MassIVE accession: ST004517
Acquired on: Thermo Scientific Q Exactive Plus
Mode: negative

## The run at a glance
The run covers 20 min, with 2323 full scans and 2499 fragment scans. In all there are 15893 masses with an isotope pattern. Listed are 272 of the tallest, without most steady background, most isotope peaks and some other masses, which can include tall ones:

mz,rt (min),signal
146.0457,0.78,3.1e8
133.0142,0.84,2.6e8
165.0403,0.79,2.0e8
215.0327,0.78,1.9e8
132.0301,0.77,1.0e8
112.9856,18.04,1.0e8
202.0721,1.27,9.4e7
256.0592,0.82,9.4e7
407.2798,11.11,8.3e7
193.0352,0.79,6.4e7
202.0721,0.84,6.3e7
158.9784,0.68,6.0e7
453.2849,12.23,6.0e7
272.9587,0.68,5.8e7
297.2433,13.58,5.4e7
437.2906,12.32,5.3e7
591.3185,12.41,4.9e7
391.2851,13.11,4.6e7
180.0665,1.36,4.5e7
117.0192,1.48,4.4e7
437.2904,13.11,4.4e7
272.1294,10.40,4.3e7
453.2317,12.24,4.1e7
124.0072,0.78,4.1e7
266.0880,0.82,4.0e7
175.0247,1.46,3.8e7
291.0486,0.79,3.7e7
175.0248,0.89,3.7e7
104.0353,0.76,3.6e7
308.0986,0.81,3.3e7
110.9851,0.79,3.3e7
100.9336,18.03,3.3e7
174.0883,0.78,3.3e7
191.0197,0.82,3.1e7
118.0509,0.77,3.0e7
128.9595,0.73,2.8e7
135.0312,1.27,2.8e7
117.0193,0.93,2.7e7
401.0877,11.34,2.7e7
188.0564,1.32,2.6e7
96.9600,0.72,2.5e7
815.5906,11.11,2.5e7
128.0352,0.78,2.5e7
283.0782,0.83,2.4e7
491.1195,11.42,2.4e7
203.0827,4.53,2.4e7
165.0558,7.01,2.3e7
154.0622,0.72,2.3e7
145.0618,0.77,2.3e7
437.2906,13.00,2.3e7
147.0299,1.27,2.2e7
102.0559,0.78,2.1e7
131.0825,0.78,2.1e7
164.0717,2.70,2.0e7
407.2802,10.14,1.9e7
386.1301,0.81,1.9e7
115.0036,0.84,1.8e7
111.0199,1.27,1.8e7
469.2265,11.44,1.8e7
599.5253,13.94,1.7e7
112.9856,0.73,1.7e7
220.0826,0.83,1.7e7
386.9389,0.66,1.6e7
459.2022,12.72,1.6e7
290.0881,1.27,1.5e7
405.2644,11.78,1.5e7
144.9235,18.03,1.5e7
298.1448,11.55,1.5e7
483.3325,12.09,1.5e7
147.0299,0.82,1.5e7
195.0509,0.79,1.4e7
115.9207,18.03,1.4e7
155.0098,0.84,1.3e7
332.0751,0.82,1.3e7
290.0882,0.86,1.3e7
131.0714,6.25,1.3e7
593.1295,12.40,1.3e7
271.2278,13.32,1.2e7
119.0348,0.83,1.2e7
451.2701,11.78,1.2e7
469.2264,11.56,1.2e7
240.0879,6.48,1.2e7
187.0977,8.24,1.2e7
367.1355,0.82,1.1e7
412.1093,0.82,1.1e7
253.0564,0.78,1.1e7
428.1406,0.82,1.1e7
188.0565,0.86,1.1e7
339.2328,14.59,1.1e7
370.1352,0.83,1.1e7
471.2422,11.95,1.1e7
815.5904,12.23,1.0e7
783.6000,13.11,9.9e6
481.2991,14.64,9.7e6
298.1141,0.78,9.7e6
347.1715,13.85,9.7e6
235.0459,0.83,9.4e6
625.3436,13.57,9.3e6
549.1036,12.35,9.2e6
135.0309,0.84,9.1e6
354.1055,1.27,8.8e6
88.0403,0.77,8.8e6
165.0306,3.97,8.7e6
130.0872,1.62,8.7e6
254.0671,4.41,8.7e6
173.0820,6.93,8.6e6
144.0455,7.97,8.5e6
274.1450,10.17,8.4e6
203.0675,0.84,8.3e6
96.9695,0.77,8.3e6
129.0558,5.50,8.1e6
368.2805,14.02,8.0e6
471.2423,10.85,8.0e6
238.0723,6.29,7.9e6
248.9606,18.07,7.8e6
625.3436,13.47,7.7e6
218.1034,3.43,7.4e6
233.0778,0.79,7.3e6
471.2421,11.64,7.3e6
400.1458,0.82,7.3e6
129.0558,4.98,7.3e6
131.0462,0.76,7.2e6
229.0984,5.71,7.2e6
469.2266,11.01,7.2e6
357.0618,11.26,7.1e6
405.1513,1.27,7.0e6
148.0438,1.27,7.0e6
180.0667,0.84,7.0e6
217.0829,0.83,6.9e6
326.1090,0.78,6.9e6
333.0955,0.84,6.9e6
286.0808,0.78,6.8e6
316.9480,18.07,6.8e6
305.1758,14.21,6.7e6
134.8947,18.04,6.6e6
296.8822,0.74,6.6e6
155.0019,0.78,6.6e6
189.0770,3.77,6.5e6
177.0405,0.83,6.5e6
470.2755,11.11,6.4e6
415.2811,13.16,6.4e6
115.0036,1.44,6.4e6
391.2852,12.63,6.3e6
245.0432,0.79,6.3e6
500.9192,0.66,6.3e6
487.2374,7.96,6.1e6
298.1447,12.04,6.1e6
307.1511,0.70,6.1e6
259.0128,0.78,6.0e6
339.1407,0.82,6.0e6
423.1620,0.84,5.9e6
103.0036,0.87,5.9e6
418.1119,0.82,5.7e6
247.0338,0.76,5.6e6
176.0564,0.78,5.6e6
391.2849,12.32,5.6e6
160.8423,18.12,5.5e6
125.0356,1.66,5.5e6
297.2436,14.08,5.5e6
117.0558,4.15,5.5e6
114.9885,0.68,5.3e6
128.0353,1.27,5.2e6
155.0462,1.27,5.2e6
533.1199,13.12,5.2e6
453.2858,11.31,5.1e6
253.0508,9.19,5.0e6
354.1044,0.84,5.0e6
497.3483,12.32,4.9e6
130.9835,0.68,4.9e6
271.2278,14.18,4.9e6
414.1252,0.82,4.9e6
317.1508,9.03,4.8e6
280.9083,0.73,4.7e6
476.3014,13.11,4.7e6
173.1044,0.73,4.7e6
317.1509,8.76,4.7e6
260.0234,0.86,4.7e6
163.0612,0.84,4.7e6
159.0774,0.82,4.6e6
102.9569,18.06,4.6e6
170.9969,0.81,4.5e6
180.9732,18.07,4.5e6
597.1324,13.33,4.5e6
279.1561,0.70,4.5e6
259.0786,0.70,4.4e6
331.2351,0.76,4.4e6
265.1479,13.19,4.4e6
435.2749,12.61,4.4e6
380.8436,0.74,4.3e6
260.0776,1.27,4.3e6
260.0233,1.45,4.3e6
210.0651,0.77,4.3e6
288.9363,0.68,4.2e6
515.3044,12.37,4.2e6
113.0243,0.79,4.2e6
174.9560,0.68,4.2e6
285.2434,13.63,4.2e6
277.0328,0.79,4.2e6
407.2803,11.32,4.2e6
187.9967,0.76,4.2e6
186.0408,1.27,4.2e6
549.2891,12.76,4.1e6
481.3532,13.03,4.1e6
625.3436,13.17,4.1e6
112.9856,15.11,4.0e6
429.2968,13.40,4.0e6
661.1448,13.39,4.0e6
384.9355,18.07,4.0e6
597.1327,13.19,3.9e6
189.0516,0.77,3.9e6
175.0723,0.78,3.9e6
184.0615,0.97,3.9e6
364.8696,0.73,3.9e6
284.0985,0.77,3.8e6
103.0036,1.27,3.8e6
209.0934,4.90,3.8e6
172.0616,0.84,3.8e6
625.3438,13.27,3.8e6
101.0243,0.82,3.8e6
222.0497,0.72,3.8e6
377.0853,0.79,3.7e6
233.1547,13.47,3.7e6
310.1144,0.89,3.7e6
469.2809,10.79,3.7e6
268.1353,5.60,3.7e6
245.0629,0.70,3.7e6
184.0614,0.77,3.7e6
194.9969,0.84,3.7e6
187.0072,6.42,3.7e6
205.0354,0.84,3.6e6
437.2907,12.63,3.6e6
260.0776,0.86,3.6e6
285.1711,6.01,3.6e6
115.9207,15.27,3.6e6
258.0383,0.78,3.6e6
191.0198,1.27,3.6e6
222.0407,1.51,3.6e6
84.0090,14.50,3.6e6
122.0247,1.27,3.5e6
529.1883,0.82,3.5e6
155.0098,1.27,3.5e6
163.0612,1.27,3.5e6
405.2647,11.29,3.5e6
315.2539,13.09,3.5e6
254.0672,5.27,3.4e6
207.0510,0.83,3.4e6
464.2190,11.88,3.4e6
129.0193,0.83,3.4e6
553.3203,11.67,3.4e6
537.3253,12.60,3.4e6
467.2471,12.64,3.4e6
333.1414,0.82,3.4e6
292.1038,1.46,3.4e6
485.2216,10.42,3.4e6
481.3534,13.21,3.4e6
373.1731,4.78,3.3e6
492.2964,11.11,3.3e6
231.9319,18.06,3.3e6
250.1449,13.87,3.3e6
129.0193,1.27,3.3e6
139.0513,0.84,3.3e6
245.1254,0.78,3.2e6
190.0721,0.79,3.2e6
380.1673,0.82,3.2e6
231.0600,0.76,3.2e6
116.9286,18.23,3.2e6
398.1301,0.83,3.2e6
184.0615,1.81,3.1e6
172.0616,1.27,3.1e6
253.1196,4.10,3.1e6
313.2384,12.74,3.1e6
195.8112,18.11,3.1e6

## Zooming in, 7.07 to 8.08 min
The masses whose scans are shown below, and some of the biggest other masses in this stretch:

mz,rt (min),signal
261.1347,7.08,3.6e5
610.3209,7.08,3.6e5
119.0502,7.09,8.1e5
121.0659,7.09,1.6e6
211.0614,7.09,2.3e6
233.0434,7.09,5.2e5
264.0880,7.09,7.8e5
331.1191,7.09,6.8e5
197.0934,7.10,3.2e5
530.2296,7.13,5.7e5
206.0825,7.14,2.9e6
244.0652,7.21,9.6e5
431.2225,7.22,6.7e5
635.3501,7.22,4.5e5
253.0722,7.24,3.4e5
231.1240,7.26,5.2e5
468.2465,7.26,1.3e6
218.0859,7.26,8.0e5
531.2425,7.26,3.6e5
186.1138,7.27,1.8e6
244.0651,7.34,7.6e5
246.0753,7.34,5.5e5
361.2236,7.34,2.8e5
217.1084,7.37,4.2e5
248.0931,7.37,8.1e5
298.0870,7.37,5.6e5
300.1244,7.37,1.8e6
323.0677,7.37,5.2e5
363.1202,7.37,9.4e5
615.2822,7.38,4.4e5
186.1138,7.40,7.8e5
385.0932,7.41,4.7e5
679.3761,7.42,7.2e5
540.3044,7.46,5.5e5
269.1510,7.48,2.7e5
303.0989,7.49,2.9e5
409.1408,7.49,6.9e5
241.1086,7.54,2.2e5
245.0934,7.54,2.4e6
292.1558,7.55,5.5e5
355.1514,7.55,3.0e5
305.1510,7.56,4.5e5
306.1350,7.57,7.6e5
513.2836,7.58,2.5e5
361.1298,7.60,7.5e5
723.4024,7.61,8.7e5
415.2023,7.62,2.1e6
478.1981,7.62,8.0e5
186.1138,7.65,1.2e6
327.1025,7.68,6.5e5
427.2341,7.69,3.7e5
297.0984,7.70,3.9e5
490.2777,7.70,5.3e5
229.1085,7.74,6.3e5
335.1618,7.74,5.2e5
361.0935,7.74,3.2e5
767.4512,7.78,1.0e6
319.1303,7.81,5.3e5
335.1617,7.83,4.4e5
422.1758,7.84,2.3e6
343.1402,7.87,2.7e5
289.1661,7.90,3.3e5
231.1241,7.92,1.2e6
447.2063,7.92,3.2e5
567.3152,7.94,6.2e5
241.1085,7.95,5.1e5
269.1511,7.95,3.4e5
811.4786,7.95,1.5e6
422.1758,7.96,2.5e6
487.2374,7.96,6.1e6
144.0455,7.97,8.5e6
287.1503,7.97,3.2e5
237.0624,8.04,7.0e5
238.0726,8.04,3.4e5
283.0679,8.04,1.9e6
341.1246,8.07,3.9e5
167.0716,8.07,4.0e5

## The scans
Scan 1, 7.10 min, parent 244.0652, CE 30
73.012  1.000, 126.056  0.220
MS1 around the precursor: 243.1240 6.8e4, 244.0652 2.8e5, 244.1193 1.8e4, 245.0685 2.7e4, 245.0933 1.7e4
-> Best ion formula, uncertain: C10H14NO4S-. (p = 0.68).
Peak assignments: m/z 126.056 C6H8NO2-; m/z 73.012 C3H5S-

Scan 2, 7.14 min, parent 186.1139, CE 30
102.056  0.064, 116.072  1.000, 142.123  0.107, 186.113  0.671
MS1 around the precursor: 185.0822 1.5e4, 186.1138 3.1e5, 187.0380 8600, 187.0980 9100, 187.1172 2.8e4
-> Likely formula C9H17NO3 ([M-H]-, ion C9H16NO3-). (p = 1.00). Class: Carboxylic acids and derivatives.
Peak assignments: m/z 186.113 C9H16NO3- (precursor); m/z 142.123 C8H16NO- (loss of CO2); m/z 116.072 C5H10NO2- (loss of C4H6O); m/z 102.056 C4H8NO2- (loss of C5H8O)

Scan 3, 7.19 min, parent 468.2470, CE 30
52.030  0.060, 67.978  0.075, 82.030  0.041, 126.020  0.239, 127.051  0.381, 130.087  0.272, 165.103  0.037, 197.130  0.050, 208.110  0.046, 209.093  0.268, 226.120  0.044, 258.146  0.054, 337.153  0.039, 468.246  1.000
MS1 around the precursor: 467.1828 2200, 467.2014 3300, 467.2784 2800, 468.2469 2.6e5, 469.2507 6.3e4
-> Likely formula C21H35N5O7 ([M-H]-, ion C21H34N5O7-). (p = 0.98). Class: Polypeptides.
Peak assignments: m/z 468.246 C21H34N5O7- (precursor); m/z 258.146 C11H20N3O4-; m/z 226.120 C10H16N3O3-; m/z 209.093 C10H13N2O3-; m/z 208.110 C10H14N3O2-; m/z 197.130 C10H17N2O2-; m/z 165.103 C9H13N2O-; m/z 130.087 C6H12NO2-; m/z 127.051 C5H7N2O2-; m/z 126.020 C5H4NO3-; m/z 82.030 C4H4NO-

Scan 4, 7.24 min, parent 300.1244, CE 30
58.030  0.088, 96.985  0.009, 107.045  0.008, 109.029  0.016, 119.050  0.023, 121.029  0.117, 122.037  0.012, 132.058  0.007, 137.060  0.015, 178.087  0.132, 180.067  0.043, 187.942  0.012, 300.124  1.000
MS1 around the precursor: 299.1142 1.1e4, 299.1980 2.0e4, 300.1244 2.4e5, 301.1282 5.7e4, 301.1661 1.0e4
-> The ion is C17H18NO4-. (p = 1.00). Class: Phenols.
Peak assignments: m/z 300.124 C17H18NO4- (precursor); m/z 180.067 C9H10NO3-; m/z 178.087 C10H12NO2-; m/z 137.060 C8H9O2-; m/z 121.029 C7H5O2-; m/z 119.050 C8H7O-; m/z 109.029 C6H5O2-; m/z 58.030 C2H4NO-

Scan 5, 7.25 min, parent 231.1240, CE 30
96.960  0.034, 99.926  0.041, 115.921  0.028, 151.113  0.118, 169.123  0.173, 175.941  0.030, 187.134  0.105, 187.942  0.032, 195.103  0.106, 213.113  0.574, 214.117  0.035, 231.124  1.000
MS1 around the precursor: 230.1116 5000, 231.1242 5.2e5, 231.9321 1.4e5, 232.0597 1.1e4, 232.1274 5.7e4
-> Likely formula C11H20O5 ([M-H]-, ion C11H19O5-). (p = 0.90).
Ranked candidates for C11H20O5 [M-H]-: 2-hydroxyundecanedioic acid, O=C(O)CCCCCCCCC(O)C(=O)O 24%; 3-hydroxyundecanedioic acid, O=C(O)CCCCCCCC(O)CC(=O)O 12%; O=C(O)CCCCCC(O)CCCC(=O)O (in silico) 3%; something else 61%
Peak assignments: m/z 231.124 C11H19O5- (precursor); m/z 213.113 C11H17O4- (loss of H2O); m/z 195.103 C11H15O3- (loss of 2 H2O); m/z 187.134 C10H19O3- (loss of CO2); m/z 169.123 C10H17O2- (loss of CH2O3); m/z 151.113 C10H15O- (loss of CH4O4)

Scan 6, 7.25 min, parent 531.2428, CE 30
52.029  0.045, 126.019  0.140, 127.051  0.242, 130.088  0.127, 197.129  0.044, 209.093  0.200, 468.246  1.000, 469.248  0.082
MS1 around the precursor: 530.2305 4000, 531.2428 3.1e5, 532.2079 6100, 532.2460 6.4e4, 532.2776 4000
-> Comes out with scan 3, and the two masses fit one molecule, C21H35N5O7, as [M-H]- there and [M+NO3]- here. From this scan alone: No confident match or formula.

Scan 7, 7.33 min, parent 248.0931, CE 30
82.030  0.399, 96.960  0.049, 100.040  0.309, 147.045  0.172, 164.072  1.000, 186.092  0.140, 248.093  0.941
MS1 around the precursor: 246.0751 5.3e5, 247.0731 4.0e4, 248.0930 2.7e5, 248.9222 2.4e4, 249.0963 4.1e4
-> Likely formula C13H15NO4 ([M-H]-, ion C13H14NO4-). (p = 0.99). Class: Carboxylic acids and derivatives.
Ranked candidates for C13H15NO4 [M-H]-: O=C(C=CCO)NC(Cc1ccccc1)C(=O)O (in silico) 11%; something else 89%
Peak assignments: m/z 248.093 C13H14NO4- (precursor); m/z 186.092 C12H12NO- (loss of CH2O3); m/z 164.072 C9H10NO2- (loss of C4H4O2); m/z 147.045 C9H7O2-; m/z 100.040 C4H6NO2-; m/z 82.030 C4H4NO-

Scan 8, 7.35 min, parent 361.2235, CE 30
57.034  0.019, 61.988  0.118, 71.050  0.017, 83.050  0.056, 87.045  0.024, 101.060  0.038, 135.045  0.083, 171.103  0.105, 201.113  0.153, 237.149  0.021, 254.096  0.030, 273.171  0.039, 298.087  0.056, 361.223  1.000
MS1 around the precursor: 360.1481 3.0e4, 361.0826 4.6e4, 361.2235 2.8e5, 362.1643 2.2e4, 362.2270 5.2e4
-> The ion is C18H33O7-. (p = 0.99).
Peak assignments: m/z 361.223 C18H33O7- (precursor); m/z 273.171 C14H25O5- (loss of C4H8O2); m/z 201.113 C10H17O4-; m/z 171.103 C9H15O3-; m/z 135.045 C8H7O2-; m/z 101.060 C5H9O2-; m/z 87.045 C4H7O2-; m/z 83.050 C5H7O-; m/z 71.050 C4H7O-; m/z 57.034 C3H5O-

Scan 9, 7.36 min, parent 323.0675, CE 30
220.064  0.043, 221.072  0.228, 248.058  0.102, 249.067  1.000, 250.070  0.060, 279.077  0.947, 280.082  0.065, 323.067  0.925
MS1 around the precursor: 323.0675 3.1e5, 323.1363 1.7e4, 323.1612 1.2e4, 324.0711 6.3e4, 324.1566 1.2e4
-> Likely formula C17H12N2O5 ([M-H]-, ion C17H11N2O5-). (p = 0.92).
Ranked candidates for C17H12N2O5 [M-H]-: O=C(O)c1cc2c([nH]c3ccc(O)cc32)c(-c2ccc(CO)o2)n1 (in silico) 11%; O=C1Nc2ccc(C(=O)O)cc2C1=Cc1[nH]cc2c1CCOC2=O 5%; something else 84%
Peak assignments: m/z 323.067 C17H11N2O5- (precursor); m/z 279.077 C16H11N2O3- (loss of CO2); m/z 249.067 C15H9N2O2- (loss of C2H2O3); m/z 248.058 C15H8N2O2-•; m/z 221.072 C14H9N2O-

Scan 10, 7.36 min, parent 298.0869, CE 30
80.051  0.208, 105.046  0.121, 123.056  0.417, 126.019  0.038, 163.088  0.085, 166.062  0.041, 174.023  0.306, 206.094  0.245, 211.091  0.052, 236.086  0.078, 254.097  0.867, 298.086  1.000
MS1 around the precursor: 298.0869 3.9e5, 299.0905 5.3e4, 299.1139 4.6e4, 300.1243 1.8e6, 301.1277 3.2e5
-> The ion is C12H16N3O4S-. (p = 1.00). Class: Carboxylic acids and derivatives.
Peak assignments: m/z 298.086 C12H16N3O4S- (precursor); m/z 254.097 C11H16N3O2S- (loss of CO2); m/z 236.086 C11H14N3OS- (loss of CH2O3); m/z 211.091 C10H15N2OS- (loss of C2HNO3); m/z 206.094 C10H12N3O2- (loss of C2H4O2S); m/z 174.023 C6H8NO3S-; m/z 166.062 C7H8N3O2-; m/z 163.088 C9H11N2O-; m/z 126.019 C5H4NO3-; m/z 123.056 C6H7N2O-; m/z 105.046 C6H5N2-; m/z 80.051 C5H6N-

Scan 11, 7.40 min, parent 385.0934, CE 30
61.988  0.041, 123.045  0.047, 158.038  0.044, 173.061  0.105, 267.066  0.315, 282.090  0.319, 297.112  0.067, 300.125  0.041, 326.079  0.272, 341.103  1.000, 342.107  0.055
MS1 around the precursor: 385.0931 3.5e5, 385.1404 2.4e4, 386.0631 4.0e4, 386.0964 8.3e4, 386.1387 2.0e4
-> Likely formula C20H18O8 ([M-H]-, ion C20H17O8-). (p = 0.99).
Ranked candidates for C20H18O8 [M-H]-: COc1cc(C2c3cc(O)c(OC)cc3C=C(C(=O)O)C2C(=O)O)ccc1O 8%; COc1cc(C=C(C(=O)O)c2c(C=CC(=O)O)ccc(OC)c2O)ccc1O 3%; COc1cc(C=C(C(=O)O)C(=Cc2ccc(O)c(OC)c2)C(=O)O)ccc1O 3%; something else 86%
Peak assignments: m/z 341.103 C19H17O6- (loss of CO2); m/z 326.079 C18H14O6-•; m/z 297.112 C18H17O4- (loss of C2O4); m/z 282.090 C17H14O4-•; m/z 267.066 C16H11O4-; m/z 173.061 C11H9O2-; m/z 123.045 C7H7O2-

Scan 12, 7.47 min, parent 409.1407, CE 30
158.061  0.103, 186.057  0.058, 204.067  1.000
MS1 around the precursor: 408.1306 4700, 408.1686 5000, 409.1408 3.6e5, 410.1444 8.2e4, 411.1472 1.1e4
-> The ion is C22H21N2O6-. (p = 1.00). Class: Indoles and derivatives.
Peak assignments: m/z 204.067 C11H10NO3-; m/z 186.057 C11H8NO2-; m/z 158.061 C10H8NO-

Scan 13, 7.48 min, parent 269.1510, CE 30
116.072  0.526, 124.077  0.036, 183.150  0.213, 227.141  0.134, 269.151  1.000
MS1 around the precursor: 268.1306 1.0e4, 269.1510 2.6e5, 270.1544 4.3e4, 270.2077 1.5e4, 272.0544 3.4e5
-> Likely formula C13H22N2O4 ([M-H]-, ion C13H21N2O4-). (p = 0.99). Class: Carboxylic acids and derivatives.
Peak assignments: m/z 269.151 C13H21N2O4- (precursor); m/z 227.141 C11H19N2O3- (loss of C2H2O); m/z 183.150 C10H19N2O- (loss of C3H2O3); m/z 124.077 C7H10NO-; m/z 116.072 C5H10NO2-

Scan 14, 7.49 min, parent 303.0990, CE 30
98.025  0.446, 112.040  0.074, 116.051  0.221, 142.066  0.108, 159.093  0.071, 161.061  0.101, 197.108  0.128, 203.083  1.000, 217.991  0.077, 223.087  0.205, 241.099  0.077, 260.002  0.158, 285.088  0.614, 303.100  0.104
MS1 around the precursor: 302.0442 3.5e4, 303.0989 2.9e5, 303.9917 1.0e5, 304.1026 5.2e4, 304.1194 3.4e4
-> [M-H]-, C15H16N2O5, O=C(O)CCC(O)=NC(Cc1c[nH]c2ccccc12)C(=O)O, 2-(3-carboxypropanoylamino)-3-indol-3-ylpropanoic acid [level 2]. Class: Carboxylic acids and derivatives.
Peak assignments: m/z 303.100 C15H15N2O5- (precursor); m/z 285.088 C15H13N2O4- (loss of H2O); m/z 241.099 C14H13N2O2- (loss of CH2O3); m/z 223.087 C14H11N2O- (loss of CH4O4); m/z 203.083 C11H11N2O2-; m/z 197.108 C13H13N2-; m/z 159.093 C10H11N2-; m/z 142.066 C10H8N-; m/z 116.051 C8H6N-; m/z 112.040 C5H6NO2-; m/z 98.025 C4H4NO2-

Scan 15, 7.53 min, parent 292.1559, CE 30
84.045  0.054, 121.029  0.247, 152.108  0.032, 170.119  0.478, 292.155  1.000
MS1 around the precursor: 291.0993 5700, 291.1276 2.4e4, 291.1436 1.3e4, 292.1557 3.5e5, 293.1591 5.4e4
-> The ion is C16H22NO4-. (p = 0.98).
Peak assignments: m/z 292.155 C16H22NO4- (precursor); m/z 170.119 C9H16NO2-; m/z 152.108 C9H14NO-; m/z 121.029 C7H5O2-; m/z 84.045 C4H6NO-

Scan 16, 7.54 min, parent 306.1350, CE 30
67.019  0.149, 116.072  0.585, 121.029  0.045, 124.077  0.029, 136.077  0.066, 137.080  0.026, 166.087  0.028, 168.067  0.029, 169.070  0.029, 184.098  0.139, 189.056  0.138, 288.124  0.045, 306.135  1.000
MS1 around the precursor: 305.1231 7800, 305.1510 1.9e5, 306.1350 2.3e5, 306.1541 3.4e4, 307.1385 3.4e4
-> The ion is C16H20NO5-. (p = 1.00). Class: Carboxylic acids and derivatives.
Peak assignments: m/z 306.135 C16H20NO5- (precursor); m/z 288.124 C16H18NO4- (loss of H2O); m/z 189.056 C11H9O3-; m/z 184.098 C9H14NO3-; m/z 168.067 C8H10NO3-; m/z 166.087 C9H12NO2-; m/z 136.077 C8H10NO-; m/z 124.077 C7H10NO-; m/z 121.029 C7H5O2-; m/z 116.072 C5H10NO2-; m/z 67.019 C4H3O-

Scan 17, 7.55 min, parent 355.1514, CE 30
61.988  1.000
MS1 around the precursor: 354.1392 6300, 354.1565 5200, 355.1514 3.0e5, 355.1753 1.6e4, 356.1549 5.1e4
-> Best ion formula, uncertain: C16H23N2O7-. (p = 0.74)

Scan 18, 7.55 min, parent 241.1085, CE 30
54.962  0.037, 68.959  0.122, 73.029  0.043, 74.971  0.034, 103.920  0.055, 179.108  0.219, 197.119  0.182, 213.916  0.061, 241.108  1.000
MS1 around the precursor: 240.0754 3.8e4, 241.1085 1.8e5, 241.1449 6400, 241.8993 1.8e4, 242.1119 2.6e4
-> Best ion formula, uncertain: C12H17O5-. (p = 0.86).
Ranked candidates for C12H18O5 [M-H]-: CCCCC1(O)OC(=O)C2=C1CCC(O)C2O 20%; 2-(7-oxabicyclo[4.1.0]heptan-3-yl)hexanedioic acid, O=C(O)CCCC(C(=O)O)C1CCC2OC2C1 7%; 2-(5-oxo-2-propan-2-ylcyclohexyl)propanedioic acid, CC(C)C1CCC(=O)CC1C(C(=O)O)C(=O)O 5%; something else 68%
Peak assignments: m/z 241.108 C12H17O5- (precursor); m/z 197.119 C11H17O3- (loss of CO2); m/z 179.108 C11H15O2- (loss of CH2O3); m/z 73.029 C3H5O2-

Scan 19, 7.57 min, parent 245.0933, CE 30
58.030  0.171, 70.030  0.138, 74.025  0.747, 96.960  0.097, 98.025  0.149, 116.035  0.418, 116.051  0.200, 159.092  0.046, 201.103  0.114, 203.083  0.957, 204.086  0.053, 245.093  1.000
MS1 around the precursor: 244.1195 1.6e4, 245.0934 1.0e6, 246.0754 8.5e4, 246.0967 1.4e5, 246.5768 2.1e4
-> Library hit: N-Acetyltryptophan; C13H14N2O3; [M-H]-; CC(O)=NC(Cc1c[nH]c2ccccc12)C(=O)O. (Carboxylic acids and derivatives).
Peak assignments: m/z 245.093 C13H13N2O3- (precursor); m/z 203.083 C11H11N2O2- (loss of C2H2O); m/z 201.103 C12H13N2O- (loss of CO2); m/z 159.092 C10H11N2- (loss of C3H2O3); m/z 116.051 C8H6N-; m/z 116.035 C4H6NO3-; m/z 98.025 C4H4NO2-; m/z 74.025 C2H4NO2- glycinate; m/z 70.030 C3H4NO-; m/z 58.030 C2H4NO-

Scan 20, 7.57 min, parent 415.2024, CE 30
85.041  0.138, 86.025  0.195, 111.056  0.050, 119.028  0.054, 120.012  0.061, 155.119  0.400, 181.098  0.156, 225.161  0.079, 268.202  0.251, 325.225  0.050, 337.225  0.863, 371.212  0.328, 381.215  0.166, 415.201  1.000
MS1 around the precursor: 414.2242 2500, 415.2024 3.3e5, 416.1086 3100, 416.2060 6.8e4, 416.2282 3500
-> Likely formula C18H32N4O5S ([M-H]-, ion C18H31N4O5S-). (p = 0.94). Class: Polypeptides.
Peak assignments: m/z 415.201 C18H31N4O5S- (precursor); m/z 381.215 C18H29N4O5- (loss of H2S); m/z 371.212 C17H31N4O3S- (loss of CO2); m/z 337.225 C17H29N4O3- (loss of CH2O2S); m/z 325.225 C16H29N4O3- (loss of C2H2O2S); m/z 268.202 C14H26N3O2-; m/z 225.161 C12H21N2O2-; m/z 181.098 C9H13N2O2-; m/z 155.119 C8H15N2O-; m/z 120.012 C3H6NO2S-; m/z 119.028 C3H7N2OS-; m/z 111.056 C5H7N2O-; m/z 86.025 C3H4NO2-; m/z 85.041 C3H5N2O-

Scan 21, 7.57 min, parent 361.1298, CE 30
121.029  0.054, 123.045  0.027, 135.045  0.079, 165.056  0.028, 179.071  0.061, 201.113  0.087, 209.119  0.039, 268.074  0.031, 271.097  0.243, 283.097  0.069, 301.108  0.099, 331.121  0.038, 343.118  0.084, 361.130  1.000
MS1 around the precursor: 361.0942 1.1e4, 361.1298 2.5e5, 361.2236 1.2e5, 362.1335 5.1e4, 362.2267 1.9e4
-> The ion is C19H21O7-. (p = 1.00).
Peak assignments: m/z 361.130 C19H21O7- (precursor); m/z 343.118 C19H19O6- (loss of H2O); m/z 301.108 C17H17O5- (loss of C2H4O2); m/z 283.097 C17H15O4- (loss of C2H6O3); m/z 271.097 C16H15O4- (loss of C3H6O3); m/z 268.074 C16H12O4-•; m/z 209.119 C12H17O3-; m/z 179.071 C10H11O3-; m/z 165.056 C9H9O3-; m/z 135.045 C8H7O2-; m/z 123.045 C7H7O2-; m/z 121.029 C7H5O2-

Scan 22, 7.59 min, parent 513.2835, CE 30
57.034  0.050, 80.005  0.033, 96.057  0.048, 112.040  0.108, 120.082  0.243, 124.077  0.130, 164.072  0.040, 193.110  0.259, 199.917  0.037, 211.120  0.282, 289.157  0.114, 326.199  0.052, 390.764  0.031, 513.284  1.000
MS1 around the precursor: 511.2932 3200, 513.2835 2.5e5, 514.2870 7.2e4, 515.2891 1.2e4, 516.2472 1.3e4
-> No annotation.

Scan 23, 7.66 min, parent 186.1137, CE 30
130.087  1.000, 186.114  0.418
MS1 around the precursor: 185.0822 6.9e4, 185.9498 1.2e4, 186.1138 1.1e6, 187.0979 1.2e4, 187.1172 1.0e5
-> Likely formula C9H17NO3 ([M-H]-, ion C9H16NO3-). (p = 1.00). Class: Carboxylic acids and derivatives.
Peak assignments: m/z 186.114 C9H16NO3- (precursor); m/z 130.087 C6H12NO2- (loss of C3H4O)

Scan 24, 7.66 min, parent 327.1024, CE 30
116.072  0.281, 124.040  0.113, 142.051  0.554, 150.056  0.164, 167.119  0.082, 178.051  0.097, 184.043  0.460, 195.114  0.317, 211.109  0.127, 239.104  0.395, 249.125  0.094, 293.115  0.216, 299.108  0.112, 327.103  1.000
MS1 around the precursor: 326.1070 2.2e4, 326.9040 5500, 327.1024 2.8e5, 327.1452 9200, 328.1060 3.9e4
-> Likely formula C14H20N2O5S ([M-H]-, ion C14H19N2O5S-). (p = 0.98). Class: Carboxylic acids and derivatives.
Peak assignments: m/z 327.103 C14H19N2O5S- (precursor); m/z 299.108 C13H19N2O4S- (loss of CO); m/z 293.115 C14H17N2O5- (loss of H2S); m/z 249.125 C13H17N2O3- (loss of CH2O2S); m/z 239.104 C11H15N2O4- (loss of C3H4OS); m/z 211.109 C10H15N2O3-; m/z 195.114 C10H15N2O2-; m/z 184.043 C8H10NO2S-; m/z 178.051 C9H8NO3-; m/z 167.119 C9H15N2O-; m/z 150.056 C8H8NO2-; m/z 142.051 C6H8NO3-; m/z 124.040 C6H6NO2-; m/z 116.072 C5H10NO2-

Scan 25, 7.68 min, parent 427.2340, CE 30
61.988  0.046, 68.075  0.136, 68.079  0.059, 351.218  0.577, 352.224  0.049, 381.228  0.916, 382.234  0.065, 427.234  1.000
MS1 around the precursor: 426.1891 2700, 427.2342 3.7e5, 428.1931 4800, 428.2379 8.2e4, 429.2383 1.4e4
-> The ion is C22H35O8-. (p = 0.99). Class: Steroids and steroid derivatives.
Peak assignments: m/z 427.234 C22H35O8- (precursor); m/z 381.228 C21H33O6- (loss of CH2O2); m/z 351.218 C20H31O5- (loss of C2H4O3)

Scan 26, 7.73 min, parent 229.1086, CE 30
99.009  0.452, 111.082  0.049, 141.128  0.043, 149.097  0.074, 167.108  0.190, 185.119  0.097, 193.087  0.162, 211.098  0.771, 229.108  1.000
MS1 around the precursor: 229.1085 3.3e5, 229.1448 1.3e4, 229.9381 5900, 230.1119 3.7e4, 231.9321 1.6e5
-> Likely formula C11H18O5 ([M-H]-, ion C11H17O5-). (p = 1.00). Class: Keto acids and derivatives.
Ranked candidates for C11H18O5 [M-H]-: 4-oxoundecanedioic acid, O=C(O)CCCCCCC(=O)CCC(=O)O (in silico) 19%; something else 81%
Peak assignments: m/z 229.108 C11H17O5- (precursor); m/z 211.098 C11H15O4- (loss of H2O); m/z 193.087 C11H13O3- (loss of 2 H2O); m/z 185.119 C10H17O3- (loss of CO2); m/z 167.108 C10H15O2- (loss of CH2O3); m/z 149.097 C10H13O- (loss of CH4O4); m/z 141.128 C9H17O- (loss of C2O4); m/z 111.082 C7H11O-; m/z 99.009 C4H3O3-

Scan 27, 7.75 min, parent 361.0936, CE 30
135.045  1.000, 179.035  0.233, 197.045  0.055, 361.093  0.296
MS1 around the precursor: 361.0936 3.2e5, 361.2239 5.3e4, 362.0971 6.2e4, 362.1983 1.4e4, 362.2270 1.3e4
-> Likely formula C18H18O8 ([M-H]-, ion C18H17O8-). (p = 0.94).
Peak assignments: m/z 361.093 C18H17O8- (precursor); m/z 197.045 C9H9O5-; m/z 179.035 C9H7O4-; m/z 135.045 C8H7O2-

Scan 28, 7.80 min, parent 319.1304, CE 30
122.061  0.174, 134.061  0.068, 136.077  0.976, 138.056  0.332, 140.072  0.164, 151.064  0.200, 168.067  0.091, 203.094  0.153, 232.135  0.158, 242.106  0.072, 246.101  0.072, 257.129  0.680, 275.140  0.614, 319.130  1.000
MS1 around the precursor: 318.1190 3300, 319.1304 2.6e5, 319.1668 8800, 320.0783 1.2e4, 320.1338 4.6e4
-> Likely formula C16H20N2O5 ([M-H]-, ion C16H19N2O5-). (p = 0.98).
Peak assignments: m/z 319.130 C16H19N2O5- (precursor); m/z 275.140 C15H19N2O3- (loss of CO2); m/z 257.129 C15H17N2O2- (loss of CH2O3); m/z 232.135 C14H18NO2- (loss of C2HNO3); m/z 168.067 C8H10NO3-; m/z 151.064 C8H9NO2-•; m/z 140.072 C7H10NO2-; m/z 138.056 C7H8NO2-; m/z 136.077 C8H10NO-; m/z 134.061 C8H8NO-; m/z 122.061 C7H8NO-

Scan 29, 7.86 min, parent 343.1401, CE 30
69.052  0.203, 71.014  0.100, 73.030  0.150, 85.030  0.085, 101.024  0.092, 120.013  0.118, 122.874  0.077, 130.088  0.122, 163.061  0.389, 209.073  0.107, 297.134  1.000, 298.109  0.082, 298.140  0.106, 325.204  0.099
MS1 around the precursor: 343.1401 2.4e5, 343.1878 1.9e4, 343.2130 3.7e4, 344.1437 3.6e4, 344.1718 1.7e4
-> The ion is C16H23O8-. A better scan would help confirm this. (p = 0.97).
Peak assignments: m/z 297.134 C15H21O6- (loss of CH2O2); m/z 163.061 C6H11O5-; m/z 101.024 C4H5O3-; m/z 85.030 C4H5O2-; m/z 73.030 C3H5O2-; m/z 71.014 C3H3O2-

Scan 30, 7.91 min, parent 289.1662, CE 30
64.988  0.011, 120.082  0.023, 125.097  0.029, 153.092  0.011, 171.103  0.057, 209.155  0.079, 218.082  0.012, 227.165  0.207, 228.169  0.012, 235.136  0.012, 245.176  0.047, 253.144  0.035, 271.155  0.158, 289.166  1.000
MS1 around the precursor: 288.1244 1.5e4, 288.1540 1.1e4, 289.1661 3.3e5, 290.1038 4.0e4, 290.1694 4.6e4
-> Likely formula C14H26O6 ([M-H]-, ion C14H25O6-). (p = 0.98). Class: Fatty Acyls.
Ranked candidates for C14H26O6 [M-H]-: 5,6-dihydroxytetradecanedioic acid, O=C(O)CCCCCCCC(O)C(O)CCCC(=O)O 43%; something else 57%
Peak assignments: m/z 289.166 C14H25O6- (precursor); m/z 271.155 C14H23O5- (loss of H2O); m/z 253.144 C14H21O4- (loss of 2 H2O); m/z 245.176 C13H25O4- (loss of CO2); m/z 227.165 C13H23O3- (loss of CH2O3); m/z 209.155 C13H21O2- (loss of CH4O4); m/z 171.103 C9H15O3-; m/z 153.092 C9H13O2-; m/z 125.097 C8H13O-

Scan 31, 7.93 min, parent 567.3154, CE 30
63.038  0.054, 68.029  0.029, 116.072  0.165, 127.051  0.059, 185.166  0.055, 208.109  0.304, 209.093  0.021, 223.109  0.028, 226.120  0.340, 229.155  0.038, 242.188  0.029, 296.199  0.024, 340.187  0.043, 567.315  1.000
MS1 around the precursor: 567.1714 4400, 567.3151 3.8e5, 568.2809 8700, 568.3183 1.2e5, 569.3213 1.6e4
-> Likely formula C26H44N6O8 ([M-H]-, ion C26H43N6O8-). (p = 0.96). Class: Polypeptides.
Peak assignments: m/z 567.315 C26H43N6O8- (precursor); m/z 340.187 C16H26N3O5-; m/z 229.155 C11H21N2O3-; m/z 226.120 C10H16N3O3-; m/z 223.109 C11H15N2O3-; m/z 209.093 C10H13N2O3-; m/z 208.109 C10H14N3O2-; m/z 185.166 C10H21N2O-; m/z 127.051 C5H7N2O2-; m/z 116.072 C5H10NO2-

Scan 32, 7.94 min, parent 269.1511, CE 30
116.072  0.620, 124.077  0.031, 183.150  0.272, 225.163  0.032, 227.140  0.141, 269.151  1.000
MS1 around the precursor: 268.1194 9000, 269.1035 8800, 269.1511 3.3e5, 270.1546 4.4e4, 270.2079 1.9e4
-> Likely formula C13H22N2O4 ([M-H]-, ion C13H21N2O4-). (p = 0.99). Class: Carboxylic acids and derivatives.
Peak assignments: m/z 269.151 C13H21N2O4- (precursor); m/z 227.140 C11H19N2O3- (loss of C2H2O); m/z 183.150 C10H19N2O- (loss of C3H2O3); m/z 124.077 C7H10NO-; m/z 116.072 C5H10NO2-

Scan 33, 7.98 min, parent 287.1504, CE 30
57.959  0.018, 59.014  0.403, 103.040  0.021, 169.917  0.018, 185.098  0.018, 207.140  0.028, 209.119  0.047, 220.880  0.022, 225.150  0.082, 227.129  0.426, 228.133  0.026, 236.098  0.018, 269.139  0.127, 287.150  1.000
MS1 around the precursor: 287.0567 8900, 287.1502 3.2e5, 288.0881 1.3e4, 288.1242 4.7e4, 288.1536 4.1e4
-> The ion is C14H23O6-. (p = 1.00).
Peak assignments: m/z 287.150 C14H23O6- (precursor); m/z 269.139 C14H21O5- (loss of H2O); m/z 227.129 C12H19O4- (loss of C2H4O2); m/z 225.150 C13H21O3- (loss of CH2O3); m/z 209.119 C12H17O3- (loss of C2H6O3); m/z 207.140 C13H19O2- (loss of CH4O4); m/z 185.098 C13H13O-; m/z 103.040 C4H7O3-; m/z 59.014 C2H3O2-

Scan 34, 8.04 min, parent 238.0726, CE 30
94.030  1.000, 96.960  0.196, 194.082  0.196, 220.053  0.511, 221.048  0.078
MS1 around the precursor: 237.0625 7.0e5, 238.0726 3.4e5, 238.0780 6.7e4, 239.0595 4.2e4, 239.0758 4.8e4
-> The ion is C11H12NO5-. (p = 0.99).
Peak assignments: m/z 194.082 C10H12NO3- (loss of CO2); m/z 94.030 C5H4NO-

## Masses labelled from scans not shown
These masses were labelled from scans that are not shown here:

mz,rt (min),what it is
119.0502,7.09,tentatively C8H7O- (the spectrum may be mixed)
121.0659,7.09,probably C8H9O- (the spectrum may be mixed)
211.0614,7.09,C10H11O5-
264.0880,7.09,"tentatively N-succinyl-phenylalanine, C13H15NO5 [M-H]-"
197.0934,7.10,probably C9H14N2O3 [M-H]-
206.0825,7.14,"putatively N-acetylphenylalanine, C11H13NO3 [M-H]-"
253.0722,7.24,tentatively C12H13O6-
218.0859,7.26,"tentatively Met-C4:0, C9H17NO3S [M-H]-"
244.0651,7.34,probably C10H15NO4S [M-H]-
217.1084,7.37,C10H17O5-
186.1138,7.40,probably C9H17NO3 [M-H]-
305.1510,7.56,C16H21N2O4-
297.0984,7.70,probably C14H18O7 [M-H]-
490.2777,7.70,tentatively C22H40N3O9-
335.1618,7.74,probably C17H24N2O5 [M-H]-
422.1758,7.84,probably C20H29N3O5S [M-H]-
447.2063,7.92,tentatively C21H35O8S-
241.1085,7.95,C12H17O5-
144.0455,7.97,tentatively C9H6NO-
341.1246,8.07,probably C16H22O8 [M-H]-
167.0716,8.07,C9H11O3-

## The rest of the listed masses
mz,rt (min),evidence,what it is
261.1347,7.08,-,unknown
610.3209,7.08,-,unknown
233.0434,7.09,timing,probably [M-H+HCOONa]- of the molecule that gives 211.0614 (C9H10O3)
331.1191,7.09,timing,probably [2M-H]- of the molecule that gives 211.0614 (C9H10O3)
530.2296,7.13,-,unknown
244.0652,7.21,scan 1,tentatively C10H14NO4S-
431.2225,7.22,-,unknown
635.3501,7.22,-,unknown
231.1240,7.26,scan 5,probably C11H20O5 [M-H]-
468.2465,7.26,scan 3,probably C21H35N5O7 [M-H]-
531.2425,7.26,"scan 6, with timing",probably [M+NO3]- of the molecule that gives 468.2465 (C21H35N5O7)
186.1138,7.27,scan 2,probably C9H17NO3 [M-H]-
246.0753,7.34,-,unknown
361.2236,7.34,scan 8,C18H33O7-
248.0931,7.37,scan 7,probably C13H15NO4 [M-H]-
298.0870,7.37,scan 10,C12H16N3O4S-
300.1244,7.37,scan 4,C17H18NO4-
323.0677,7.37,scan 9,probably C17H12N2O5 [M-H]-
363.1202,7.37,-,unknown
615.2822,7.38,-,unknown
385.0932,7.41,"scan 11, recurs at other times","probably C20H18O8 [M-H]- (perhaps background, or a peak's tail)"
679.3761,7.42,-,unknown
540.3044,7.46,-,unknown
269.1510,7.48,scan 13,probably C13H22N2O4 [M-H]-
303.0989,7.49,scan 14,"putatively 2-(3-carboxypropanoylamino)-3-indol-3-ylpropanoic acid, C15H16N2O5 [M-H]-"
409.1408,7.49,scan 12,C22H21N2O6-
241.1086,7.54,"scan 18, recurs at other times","tentatively C12H17O5- (perhaps background, or a peak's tail)"
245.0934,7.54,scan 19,"putatively N-Acetyltryptophan, C13H14N2O3 [M-H]-"
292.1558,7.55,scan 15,C16H22NO4-
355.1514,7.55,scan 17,tentatively C16H23N2O7-
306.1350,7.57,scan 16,C16H20NO5-
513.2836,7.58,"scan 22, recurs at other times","unknown (perhaps background, or a peak's tail)"
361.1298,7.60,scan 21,C19H21O7-
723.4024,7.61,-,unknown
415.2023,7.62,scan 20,probably C18H32N4O5S [M-H]-
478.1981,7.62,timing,probably [M+NO3]- of the molecule that gives 415.2023 (C18H32N4O5S)
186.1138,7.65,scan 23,probably C9H17NO3 [M-H]-
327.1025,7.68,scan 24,probably C14H20N2O5S [M-H]-
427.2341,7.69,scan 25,C22H35O8-
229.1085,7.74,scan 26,probably C11H18O5 [M-H]-
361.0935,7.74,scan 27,probably C18H18O8 [M-H]-
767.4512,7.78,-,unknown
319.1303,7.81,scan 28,probably C16H20N2O5 [M-H]-
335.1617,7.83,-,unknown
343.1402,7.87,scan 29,probably C16H23O8-
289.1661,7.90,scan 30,probably C14H26O6 [M-H]-
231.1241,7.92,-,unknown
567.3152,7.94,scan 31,probably C26H44N6O8 [M-H]-
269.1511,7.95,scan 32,probably C13H22N2O4 [M-H]-
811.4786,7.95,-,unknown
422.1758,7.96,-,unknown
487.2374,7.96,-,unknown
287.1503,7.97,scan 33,C14H23O6-
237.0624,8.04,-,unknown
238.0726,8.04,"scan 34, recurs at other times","C11H12NO5- (perhaps background, or a peak's tail)"
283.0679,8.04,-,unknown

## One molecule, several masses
- At 7.09 min, 3 masses probably come from one molecule, C9H10O3: 211.0614 [M+HCOO]-, 233.0434 [M-H+HCOONa]- and 331.1191 [2M-H]-.
- At 7.26 min, 2 masses probably come from one molecule, C21H35N5O7: 468.2465 [M-H]- and 531.2425 [M+NO3]-.
- At 7.62 min, 2 masses probably come from one molecule, C18H32N4O5S: 415.2023 [M-H]- and 478.1981 [M+NO3]-.